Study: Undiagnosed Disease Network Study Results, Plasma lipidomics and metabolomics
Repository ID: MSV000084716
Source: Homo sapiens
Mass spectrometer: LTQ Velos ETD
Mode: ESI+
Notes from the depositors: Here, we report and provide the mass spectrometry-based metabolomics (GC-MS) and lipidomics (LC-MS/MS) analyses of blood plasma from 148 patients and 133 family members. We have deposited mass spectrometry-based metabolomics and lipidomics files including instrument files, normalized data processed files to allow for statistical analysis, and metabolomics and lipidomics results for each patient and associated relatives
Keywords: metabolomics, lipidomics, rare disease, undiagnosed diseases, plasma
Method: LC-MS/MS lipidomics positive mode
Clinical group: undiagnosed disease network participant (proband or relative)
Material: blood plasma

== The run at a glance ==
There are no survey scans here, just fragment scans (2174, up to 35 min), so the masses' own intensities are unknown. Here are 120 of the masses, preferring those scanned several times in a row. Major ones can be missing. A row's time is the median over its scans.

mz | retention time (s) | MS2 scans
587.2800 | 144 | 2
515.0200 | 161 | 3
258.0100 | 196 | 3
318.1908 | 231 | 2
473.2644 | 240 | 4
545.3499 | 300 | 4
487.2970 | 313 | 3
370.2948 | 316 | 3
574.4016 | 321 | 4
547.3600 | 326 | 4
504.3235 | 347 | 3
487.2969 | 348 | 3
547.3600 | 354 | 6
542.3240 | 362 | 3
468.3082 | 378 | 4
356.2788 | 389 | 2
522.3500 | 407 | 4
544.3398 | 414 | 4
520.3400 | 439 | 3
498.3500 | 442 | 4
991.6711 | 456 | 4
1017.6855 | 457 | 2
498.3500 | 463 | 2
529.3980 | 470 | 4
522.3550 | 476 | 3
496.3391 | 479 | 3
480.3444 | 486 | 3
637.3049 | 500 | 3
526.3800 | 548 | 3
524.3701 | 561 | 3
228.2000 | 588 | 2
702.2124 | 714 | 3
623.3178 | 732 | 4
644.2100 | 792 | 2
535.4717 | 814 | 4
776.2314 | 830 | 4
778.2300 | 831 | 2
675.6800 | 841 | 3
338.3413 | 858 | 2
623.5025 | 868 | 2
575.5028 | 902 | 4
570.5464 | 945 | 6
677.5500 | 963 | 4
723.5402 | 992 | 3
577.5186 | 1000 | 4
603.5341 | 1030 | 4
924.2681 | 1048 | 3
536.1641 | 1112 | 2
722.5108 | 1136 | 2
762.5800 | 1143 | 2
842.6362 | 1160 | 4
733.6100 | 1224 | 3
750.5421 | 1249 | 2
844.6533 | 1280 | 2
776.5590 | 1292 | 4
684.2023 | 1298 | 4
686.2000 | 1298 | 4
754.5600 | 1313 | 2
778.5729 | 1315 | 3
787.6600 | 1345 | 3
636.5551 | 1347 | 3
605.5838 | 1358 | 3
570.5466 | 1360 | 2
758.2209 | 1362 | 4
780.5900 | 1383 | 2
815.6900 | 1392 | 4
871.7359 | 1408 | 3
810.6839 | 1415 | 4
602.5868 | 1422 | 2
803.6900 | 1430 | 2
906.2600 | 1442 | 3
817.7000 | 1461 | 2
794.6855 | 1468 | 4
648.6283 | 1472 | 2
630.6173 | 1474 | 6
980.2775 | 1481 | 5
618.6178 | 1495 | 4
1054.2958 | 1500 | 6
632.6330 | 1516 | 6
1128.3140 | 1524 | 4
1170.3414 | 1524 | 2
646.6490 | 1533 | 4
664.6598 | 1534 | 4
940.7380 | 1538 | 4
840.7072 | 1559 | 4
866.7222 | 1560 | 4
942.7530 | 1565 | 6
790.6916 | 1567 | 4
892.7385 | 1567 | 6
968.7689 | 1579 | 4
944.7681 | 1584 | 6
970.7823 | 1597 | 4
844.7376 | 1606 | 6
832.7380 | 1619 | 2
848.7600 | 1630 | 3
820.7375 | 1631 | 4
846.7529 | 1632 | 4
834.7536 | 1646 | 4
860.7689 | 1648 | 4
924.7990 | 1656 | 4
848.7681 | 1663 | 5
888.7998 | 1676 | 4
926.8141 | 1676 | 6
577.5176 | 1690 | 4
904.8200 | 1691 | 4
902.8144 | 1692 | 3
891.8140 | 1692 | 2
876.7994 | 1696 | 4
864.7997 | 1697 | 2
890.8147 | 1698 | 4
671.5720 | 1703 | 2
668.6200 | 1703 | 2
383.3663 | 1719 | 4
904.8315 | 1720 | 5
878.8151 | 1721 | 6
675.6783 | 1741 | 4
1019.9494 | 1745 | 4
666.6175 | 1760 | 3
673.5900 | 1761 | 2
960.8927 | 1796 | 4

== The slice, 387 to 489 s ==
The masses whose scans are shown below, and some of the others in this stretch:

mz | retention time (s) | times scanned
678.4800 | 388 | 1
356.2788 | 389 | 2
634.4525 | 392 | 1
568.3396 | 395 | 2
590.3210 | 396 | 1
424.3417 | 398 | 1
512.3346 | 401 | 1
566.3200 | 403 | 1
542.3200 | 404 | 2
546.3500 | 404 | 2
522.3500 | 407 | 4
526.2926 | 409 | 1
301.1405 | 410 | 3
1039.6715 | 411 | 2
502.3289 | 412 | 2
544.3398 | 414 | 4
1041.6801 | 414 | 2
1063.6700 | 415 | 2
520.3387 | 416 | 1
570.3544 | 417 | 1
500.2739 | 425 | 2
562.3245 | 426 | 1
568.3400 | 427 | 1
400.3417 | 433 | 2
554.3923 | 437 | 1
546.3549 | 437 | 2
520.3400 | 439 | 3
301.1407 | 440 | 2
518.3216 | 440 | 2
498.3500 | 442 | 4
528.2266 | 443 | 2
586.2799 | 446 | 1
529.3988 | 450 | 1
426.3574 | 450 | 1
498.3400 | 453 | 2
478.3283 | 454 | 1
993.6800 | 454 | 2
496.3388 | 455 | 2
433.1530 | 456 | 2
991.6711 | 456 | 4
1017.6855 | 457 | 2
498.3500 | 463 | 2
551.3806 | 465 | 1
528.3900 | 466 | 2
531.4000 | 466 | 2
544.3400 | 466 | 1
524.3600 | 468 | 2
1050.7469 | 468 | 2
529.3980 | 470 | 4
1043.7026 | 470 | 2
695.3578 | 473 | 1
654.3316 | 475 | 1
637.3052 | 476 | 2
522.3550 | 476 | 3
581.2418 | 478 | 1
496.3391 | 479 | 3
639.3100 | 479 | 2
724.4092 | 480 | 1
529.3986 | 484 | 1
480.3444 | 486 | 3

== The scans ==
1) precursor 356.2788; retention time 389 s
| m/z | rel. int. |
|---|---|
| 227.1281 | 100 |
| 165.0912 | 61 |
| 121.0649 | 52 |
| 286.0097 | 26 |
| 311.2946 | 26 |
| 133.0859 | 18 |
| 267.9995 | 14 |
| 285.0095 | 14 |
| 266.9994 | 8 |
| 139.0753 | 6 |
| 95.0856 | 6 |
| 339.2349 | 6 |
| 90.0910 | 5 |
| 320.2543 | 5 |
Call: [M+NH4]+ of C20H34O4; best candidate, uncertain: CC(C)(C)CC(C)(C)c1ccc(OCCOCCOCCO)cc1.
Candidates for C20H34O4 [M+NH4]+, with the chance of each: 0.70 CC(C)(C)CC(C)(C)c1ccc(OCCOCCOCCO)cc1; 0.03 CCCCCC(C)(C)c1ccc(OCCOCCOCCO)cc1; 0.27 something else
Fragment ions: m/z 227.1281 C12H19O4+; m/z 165.0912 C10H13O2+; m/z 139.0753 C8H11O2+; m/z 121.0649 C8H9O+; m/z 95.0856 C7H11+

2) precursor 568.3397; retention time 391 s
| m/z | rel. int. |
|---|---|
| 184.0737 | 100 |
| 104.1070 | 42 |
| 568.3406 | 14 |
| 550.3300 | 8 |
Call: lysophosphatidylcholine; LPC 22:6; C30H50NO7P; [M+H]+. The chain is known only by its carbons and double bonds.
Fragment ions: m/z 568.3406 C30H51NO7P+ precursor; m/z 550.3300 C30H49NO6P+ loss of H2O; m/z 184.0737 C5H15NO4P+; m/z 104.1070 C5H14NO+

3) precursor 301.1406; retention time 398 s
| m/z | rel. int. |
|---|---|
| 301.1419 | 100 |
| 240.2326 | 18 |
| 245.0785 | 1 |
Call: Composition C16H22NaO4+; not identified further. Another ion of the same compound would help confirm this.

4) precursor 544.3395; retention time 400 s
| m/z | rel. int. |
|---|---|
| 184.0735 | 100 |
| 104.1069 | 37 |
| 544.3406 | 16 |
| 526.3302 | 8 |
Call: lysophosphatidylcholine; LPC 20:4; C28H50NO7P; [M+H]+.
Fragment ions: m/z 544.3406 C28H51NO7P+ precursor; m/z 526.3302 C28H49NO6P+ loss of H2O; m/z 184.0735 C5H15NO4P+; m/z 104.1069 C5H14NO+

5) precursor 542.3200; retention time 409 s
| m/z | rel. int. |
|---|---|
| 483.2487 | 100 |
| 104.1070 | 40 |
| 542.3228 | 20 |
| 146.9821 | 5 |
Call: Ion C26H50NNaO7P+, likely [M+Na]+ of C26H50NO7P; structure open. Class: Glycerophospholipids.
Fragment ions: m/z 542.3228 C26H50NNaO7P+ precursor; m/z 483.2487 C23H41NaO7P+ loss of C3H9N; m/z 146.9821 C2H5NaO4P+; m/z 104.1070 C5H14NO+

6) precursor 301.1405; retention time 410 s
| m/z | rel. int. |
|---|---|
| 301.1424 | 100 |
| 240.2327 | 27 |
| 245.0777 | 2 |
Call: Ion formula probably C16H22NaO4+.

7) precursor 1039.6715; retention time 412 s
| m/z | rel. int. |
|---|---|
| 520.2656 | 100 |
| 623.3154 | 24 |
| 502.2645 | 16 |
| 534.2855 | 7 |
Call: Ion formula probably C52H101N2O14P2+. A better scan would help confirm this. Much of the strong signal is not assigned to this ion.

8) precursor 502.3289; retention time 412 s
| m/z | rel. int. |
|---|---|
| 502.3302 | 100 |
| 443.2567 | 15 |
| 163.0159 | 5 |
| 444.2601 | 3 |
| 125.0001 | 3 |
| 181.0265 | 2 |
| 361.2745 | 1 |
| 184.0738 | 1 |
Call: Ion formula probably C26H49NO6P+.
Fragment ions: m/z 502.3302 C26H49NO6P+ precursor; m/z 443.2567 C23H40O6P+ loss of C3H9N; m/z 361.2745 C23H37O3+; m/z 184.0738 C5H15NO4P+; m/z 181.0265 C5H10O5P+; m/z 163.0159 C5H8O4P+; m/z 125.0001 C2H6O4P+

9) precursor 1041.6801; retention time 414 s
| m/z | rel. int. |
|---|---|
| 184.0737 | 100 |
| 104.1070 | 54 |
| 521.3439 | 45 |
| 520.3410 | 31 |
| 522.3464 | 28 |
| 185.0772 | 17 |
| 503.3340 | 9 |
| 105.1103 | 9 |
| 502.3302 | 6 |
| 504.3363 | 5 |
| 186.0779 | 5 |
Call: Ion formula probably C52H101N2O14P2+. What was isolated is the M+2 isotope of that ion.

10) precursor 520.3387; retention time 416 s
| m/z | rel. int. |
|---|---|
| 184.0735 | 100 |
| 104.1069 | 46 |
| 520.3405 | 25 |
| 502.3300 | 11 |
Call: lysophosphatidylcholine; LPC 18:2; C26H50NO7P; [M+H]+.
Fragment ions: m/z 520.3405 C26H51NO7P+ precursor; m/z 502.3300 C26H49NO6P+ loss of H2O; m/z 184.0735 C5H15NO4P+; m/z 104.1069 C5H14NO+

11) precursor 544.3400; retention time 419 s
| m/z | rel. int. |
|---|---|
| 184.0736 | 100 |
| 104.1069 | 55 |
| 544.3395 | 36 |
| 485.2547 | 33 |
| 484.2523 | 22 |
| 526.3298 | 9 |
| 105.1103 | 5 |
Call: Likely the lipid LPC 20:4 (C28H50NO7P, [M+H]+).
Fragment ions: m/z 544.3395 C28H51NO7P+ precursor; m/z 526.3298 C28H49NO6P+ loss of H2O; m/z 184.0736 C5H15NO4P+; m/z 104.1069 C5H14NO+

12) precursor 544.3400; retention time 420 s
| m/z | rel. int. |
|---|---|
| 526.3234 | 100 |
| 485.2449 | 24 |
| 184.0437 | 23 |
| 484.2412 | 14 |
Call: Composition C28H51NO7P+; not identified further. A better scan would help confirm this.

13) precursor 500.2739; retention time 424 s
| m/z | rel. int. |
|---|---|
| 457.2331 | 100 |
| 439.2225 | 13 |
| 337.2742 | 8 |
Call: A weak lead: LPE 18:2, C23H44NO7P, [M+Na]+.
Fragment ions: m/z 457.2331 C21H39NaO7P+ loss of C2H5N; m/z 439.2225 C21H37NaO6P+ loss of C2H7NO; m/z 337.2742 C21H37O3+

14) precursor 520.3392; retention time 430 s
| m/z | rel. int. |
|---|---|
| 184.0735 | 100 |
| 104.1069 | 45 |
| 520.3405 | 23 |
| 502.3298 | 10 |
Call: Level 3: LPC 18:2 | C26H50NO7P | [M+H]+.
Fragment ions: m/z 520.3405 C26H51NO7P+ precursor; m/z 502.3298 C26H49NO6P+ loss of H2O; m/z 184.0735 C5H15NO4P+; m/z 104.1069 C5H14NO+

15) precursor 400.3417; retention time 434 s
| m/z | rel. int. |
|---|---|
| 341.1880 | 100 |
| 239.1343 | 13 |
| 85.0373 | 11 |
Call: Composition C23H46NO4+; not identified further. Much of the strong signal is not assigned to this ion.

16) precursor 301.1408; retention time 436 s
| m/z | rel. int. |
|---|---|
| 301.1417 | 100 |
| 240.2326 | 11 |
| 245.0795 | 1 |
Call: Composition C16H22NaO4+; not identified further. Another ion of the same compound would help confirm this.

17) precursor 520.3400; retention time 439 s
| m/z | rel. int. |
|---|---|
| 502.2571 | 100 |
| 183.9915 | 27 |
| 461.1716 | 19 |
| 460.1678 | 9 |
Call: Composition C26H51NO7P+; not identified further. A better scan would help confirm this. Much of the strong signal is not assigned to this ion.

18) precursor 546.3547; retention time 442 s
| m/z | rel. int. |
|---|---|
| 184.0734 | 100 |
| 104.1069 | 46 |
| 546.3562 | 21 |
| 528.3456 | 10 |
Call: Level 3: LPC 20:3 | C28H52NO7P | [M+H]+. The chain is known only by its carbons and double bonds.
Fragment ions: m/z 546.3562 C28H53NO7P+ precursor; m/z 528.3456 C28H51NO6P+ loss of H2O; m/z 184.0734 C5H15NO4P+; m/z 104.1069 C5H14NO+

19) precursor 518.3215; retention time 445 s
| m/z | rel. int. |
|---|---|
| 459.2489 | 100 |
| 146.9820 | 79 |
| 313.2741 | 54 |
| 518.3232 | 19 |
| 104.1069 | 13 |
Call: A weak lead: LPC 16:0, C24H50NO7P, [M+Na]+.
Fragment ions: m/z 518.3232 C24H50NNaO7P+ precursor; m/z 459.2489 C21H41NaO7P+ loss of C3H9N; m/z 313.2741 C19H37O3+; m/z 146.9820 C2H5NaO4P+; m/z 104.1069 C5H14NO+

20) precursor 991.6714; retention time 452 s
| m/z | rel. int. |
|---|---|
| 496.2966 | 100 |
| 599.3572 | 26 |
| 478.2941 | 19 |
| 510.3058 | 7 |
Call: Composition C48H101N2O14P2+; not identified further. A better scan would help confirm this.

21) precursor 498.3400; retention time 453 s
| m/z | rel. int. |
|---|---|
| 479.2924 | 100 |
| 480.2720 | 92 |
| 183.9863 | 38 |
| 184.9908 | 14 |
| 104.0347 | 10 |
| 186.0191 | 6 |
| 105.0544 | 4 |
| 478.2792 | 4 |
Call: Ion formula probably C27H48NO7+. A better scan would help confirm this. Much of the strong signal is not assigned to this ion.

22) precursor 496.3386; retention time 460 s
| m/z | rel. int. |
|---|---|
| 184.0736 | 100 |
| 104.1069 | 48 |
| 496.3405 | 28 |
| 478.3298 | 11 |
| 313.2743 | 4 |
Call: Lipid: LPC 16:0 (C24H50NO7P, [M+H]+).
Fragment ions: m/z 496.3405 C24H51NO7P+ precursor; m/z 478.3298 C24H49NO6P+ loss of H2O; m/z 313.2743 C19H37O3+; m/z 184.0736 C5H15NO4P+; m/z 104.1069 C5H14NO+

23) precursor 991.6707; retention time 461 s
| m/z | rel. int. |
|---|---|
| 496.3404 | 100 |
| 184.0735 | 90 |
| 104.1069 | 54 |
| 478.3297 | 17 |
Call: Comes out with scan 22, and together they fit one molecule, C24H50NO7P, as [M+H]+ there and [2M+H]+ here. The ion is then C48H101N2O14P2+.
Fragment ions: m/z 496.3404 C24H51NO7P+; m/z 478.3297 C24H49NO6P+; m/z 184.0735 C5H15NO4P+; m/z 104.1069 C5H14NO+

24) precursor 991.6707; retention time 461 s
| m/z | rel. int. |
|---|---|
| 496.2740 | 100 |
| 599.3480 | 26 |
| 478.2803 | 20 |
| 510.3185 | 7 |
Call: Appears at about the same time as scan 22, and together they fit one molecule, C24H50NO7P, as [M+H]+ there and [2M+H]+ here. The ion is then C48H101N2O14P2+.
Fragment ions: m/z 599.3480 C28H57O9P2+; m/z 510.3185 C24H49NO8P+

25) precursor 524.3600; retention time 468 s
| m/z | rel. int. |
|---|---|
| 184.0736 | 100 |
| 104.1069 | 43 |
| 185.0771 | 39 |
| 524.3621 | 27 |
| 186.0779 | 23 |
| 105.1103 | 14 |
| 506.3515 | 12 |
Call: Ion formula probably C26H53NO7P+. What was isolated is the M+2 isotope of that ion.

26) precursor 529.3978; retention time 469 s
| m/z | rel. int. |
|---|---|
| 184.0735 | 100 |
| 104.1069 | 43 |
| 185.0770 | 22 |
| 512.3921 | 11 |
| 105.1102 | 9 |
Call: Low-mass fragments fit 104.1069 C5H14NO+. Possible markers: 104.1069 (choline). Candidate ion formulas, none certain: C25H58N2O7P+ 0.08. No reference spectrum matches.

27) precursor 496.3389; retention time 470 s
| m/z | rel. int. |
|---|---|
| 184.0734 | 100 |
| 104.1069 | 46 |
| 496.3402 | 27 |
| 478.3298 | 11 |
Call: Fragments are those of a lysophosphatidylcholine. Mass fits LPC 16:0, C24H50NO7P, as [M+H]+.
Fragment ions: m/z 496.3402 C24H51NO7P+ precursor; m/z 478.3298 C24H49NO6P+ loss of H2O; m/z 184.0734 C5H15NO4P+; m/z 104.1069 C5H14NO+

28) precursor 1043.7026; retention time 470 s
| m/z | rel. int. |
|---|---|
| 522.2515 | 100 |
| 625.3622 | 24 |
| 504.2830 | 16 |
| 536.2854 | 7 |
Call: Composition C52H105N2O14P2+; not identified further. A better scan would help confirm this. Much of the strong signal is not assigned to this ion.

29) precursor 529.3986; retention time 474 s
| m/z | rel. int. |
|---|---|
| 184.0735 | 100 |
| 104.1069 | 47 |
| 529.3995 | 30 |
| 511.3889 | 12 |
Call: Level 4: C32H53N2O4+.
Fragment ions: m/z 529.3995 C32H53N2O4+ precursor; m/z 511.3889 C32H51N2O3+ loss of H2O; m/z 104.1069 C5H14NO+

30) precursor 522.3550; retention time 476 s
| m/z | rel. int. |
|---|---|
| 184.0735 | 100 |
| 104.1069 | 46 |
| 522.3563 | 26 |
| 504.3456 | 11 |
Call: Lipid: LPC 18:1 (C26H52NO7P, [M+H]+). The chain is known only by its carbons and double bonds.
Fragment ions: m/z 522.3563 C26H53NO7P+ precursor; m/z 504.3456 C26H51NO6P+ loss of H2O; m/z 184.0735 C5H15NO4P+; m/z 104.1069 C5H14NO+

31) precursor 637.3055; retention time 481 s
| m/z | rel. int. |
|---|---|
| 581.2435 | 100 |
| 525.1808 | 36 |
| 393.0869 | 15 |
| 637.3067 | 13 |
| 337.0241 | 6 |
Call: Ion formula probably C33H51O8P2+. Another ion of the same compound would help confirm this.
Fragment ions: m/z 637.3067 C33H51O8P2+ precursor; m/z 581.2435 C29H43O8P2+ loss of C4H8; m/z 525.1808 C25H35O8P2+; m/z 393.0869 C15H23O8P2+; m/z 337.0241 C11H15O8P2+

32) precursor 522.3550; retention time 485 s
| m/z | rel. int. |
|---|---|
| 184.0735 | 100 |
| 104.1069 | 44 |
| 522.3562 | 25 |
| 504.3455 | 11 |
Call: Fragments are those of a lysophosphatidylcholine. Mass fits LPC 18:1, C26H52NO7P, as [M+H]+. Double-bond position and branching are not determined.
Fragment ions: m/z 522.3562 C26H53NO7P+ precursor; m/z 504.3455 C26H51NO6P+ loss of H2O; m/z 184.0735 C5H15NO4P+; m/z 104.1069 C5H14NO+

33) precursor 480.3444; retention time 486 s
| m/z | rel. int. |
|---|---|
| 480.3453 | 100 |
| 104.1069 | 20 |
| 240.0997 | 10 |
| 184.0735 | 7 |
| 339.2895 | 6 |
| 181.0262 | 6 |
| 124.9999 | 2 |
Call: Ion C24H51NO6P+, likely [M+H]+ of C24H50NO6P; structure open. Class: Glycerophospholipids.
Fragment ions: m/z 480.3453 C24H51NO6P+ precursor; m/z 339.2895 C21H39O3+; m/z 240.0997 C8H19NO5P+; m/z 184.0735 C5H15NO4P+; m/z 181.0262 C5H10O5P+; m/z 124.9999 C2H6O4P+; m/z 104.1069 C5H14NO+

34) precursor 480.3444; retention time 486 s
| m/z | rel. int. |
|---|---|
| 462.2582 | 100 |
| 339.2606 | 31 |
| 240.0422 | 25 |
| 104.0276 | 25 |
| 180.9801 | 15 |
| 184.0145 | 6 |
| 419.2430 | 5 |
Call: Composition C24H51NO6P+; not identified further. A better scan would help confirm this. Much of the strong signal is not assigned to this ion.

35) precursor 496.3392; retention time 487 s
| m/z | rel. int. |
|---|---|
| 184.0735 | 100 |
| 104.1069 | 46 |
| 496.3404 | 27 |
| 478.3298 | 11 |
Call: Level 3: LPC 16:0 | C24H50NO7P | [M+H]+. The spectrum gives chain length, not branching or attachment site.
Fragment ions: m/z 496.3404 C24H51NO7P+ precursor; m/z 478.3298 C24H49NO6P+ loss of H2O; m/z 184.0735 C5H15NO4P+; m/z 104.1069 C5H14NO+

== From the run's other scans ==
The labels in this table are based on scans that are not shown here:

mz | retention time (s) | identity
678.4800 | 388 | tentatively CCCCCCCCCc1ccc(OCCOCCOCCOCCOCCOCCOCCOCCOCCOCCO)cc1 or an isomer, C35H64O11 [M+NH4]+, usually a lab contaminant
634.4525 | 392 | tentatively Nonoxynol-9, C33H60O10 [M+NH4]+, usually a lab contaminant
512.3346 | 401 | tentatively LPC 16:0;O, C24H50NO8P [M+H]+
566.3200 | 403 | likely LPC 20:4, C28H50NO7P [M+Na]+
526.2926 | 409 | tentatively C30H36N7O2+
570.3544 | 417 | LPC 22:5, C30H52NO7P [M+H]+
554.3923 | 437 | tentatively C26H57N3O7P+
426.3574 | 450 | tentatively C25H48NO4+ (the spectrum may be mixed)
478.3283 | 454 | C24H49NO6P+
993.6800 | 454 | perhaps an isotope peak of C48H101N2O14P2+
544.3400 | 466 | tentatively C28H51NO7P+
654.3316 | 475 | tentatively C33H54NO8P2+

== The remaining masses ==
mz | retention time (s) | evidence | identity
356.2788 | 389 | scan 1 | tentatively CC(C)(C)CC(C)(C)c1ccc(OCCOCCOCCO)cc1, C20H34O4 [M+NH4]+, usually a lab contaminant
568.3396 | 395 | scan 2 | LPC 22:6, C30H50NO7P [M+H]+
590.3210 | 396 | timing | probably [M+Na]+ of the molecule that gives 568.3396 (LPC 22:6)
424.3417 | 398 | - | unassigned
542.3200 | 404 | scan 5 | probably C26H50NO7P [M+Na]+
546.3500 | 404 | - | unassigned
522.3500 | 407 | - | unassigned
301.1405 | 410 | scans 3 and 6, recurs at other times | probably C16H22NaO4+ (perhaps background, or a peak's tail)
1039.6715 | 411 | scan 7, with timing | probably [2M+H]+ of the molecule that gives 520.3387 (LPC 18:2)
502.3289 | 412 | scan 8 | tentatively C26H49NO6P+
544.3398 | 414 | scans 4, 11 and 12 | LPC 20:4, C28H50NO7P [M+H]+
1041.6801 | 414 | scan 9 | perhaps an isotope peak of C52H101N2O14P2+
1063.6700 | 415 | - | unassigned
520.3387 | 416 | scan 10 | LPC 18:2, C26H50NO7P [M+H]+
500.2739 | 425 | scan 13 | tentatively LPE 18:2, C23H44NO7P [M+Na]+
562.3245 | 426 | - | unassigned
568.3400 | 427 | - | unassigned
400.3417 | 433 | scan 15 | probably C23H46NO4+ (the spectrum may be mixed)
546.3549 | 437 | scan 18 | LPC 20:3, C28H52NO7P [M+H]+
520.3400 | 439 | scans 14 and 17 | LPC 18:2, C26H50NO7P [M+H]+
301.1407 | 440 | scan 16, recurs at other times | probably C16H22NaO4+ (perhaps background, or a peak's tail)
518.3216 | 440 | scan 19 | tentatively LPC 16:0, C24H50NO7P [M+Na]+
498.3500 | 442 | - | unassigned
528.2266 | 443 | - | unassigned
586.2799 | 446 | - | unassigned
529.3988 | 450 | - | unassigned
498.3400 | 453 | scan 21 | tentatively C27H48NO7+ (the spectrum may be mixed)
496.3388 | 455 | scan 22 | LPC 16:0, C24H50NO7P [M+H]+
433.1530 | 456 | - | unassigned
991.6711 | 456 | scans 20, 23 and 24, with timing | probably [2M+H]+ of the molecule that gives 496.3388 (LPC 16:0)
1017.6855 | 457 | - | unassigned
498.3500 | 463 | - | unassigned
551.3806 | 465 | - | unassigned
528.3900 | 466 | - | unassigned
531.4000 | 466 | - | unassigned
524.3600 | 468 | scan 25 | perhaps an isotope peak of C26H53NO7P+
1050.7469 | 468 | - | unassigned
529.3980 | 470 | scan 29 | C32H53N2O4+
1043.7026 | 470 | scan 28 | probably C52H105N2O14P2+ (the spectrum may be mixed)
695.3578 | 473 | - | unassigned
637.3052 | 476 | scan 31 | tentatively C33H51O8P2+
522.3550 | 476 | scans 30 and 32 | LPC 18:1, C26H52NO7P [M+H]+
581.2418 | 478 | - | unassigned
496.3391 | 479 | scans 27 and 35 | LPC 16:0, C24H50NO7P [M+H]+
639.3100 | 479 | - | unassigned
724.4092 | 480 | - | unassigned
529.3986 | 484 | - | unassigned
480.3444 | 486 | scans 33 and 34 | probably C24H50NO6P [M+H]+

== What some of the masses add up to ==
- At 395 s, 2 masses probably come from one molecule, LPC 22:6 (C30H50NO7P): 568.3396 [M+H]+ and 590.3210 [M+Na]+.
- At 416 s, 2 masses probably come from one molecule, LPC 18:2 (C26H50NO7P): 520.3387 [M+H]+ and 1039.6715 [2M+H]+.
- At 455 s, 2 masses probably come from one molecule, LPC 16:0 (C24H50NO7P): 496.3388 [M+H]+ and 991.6711 [2M+H]+.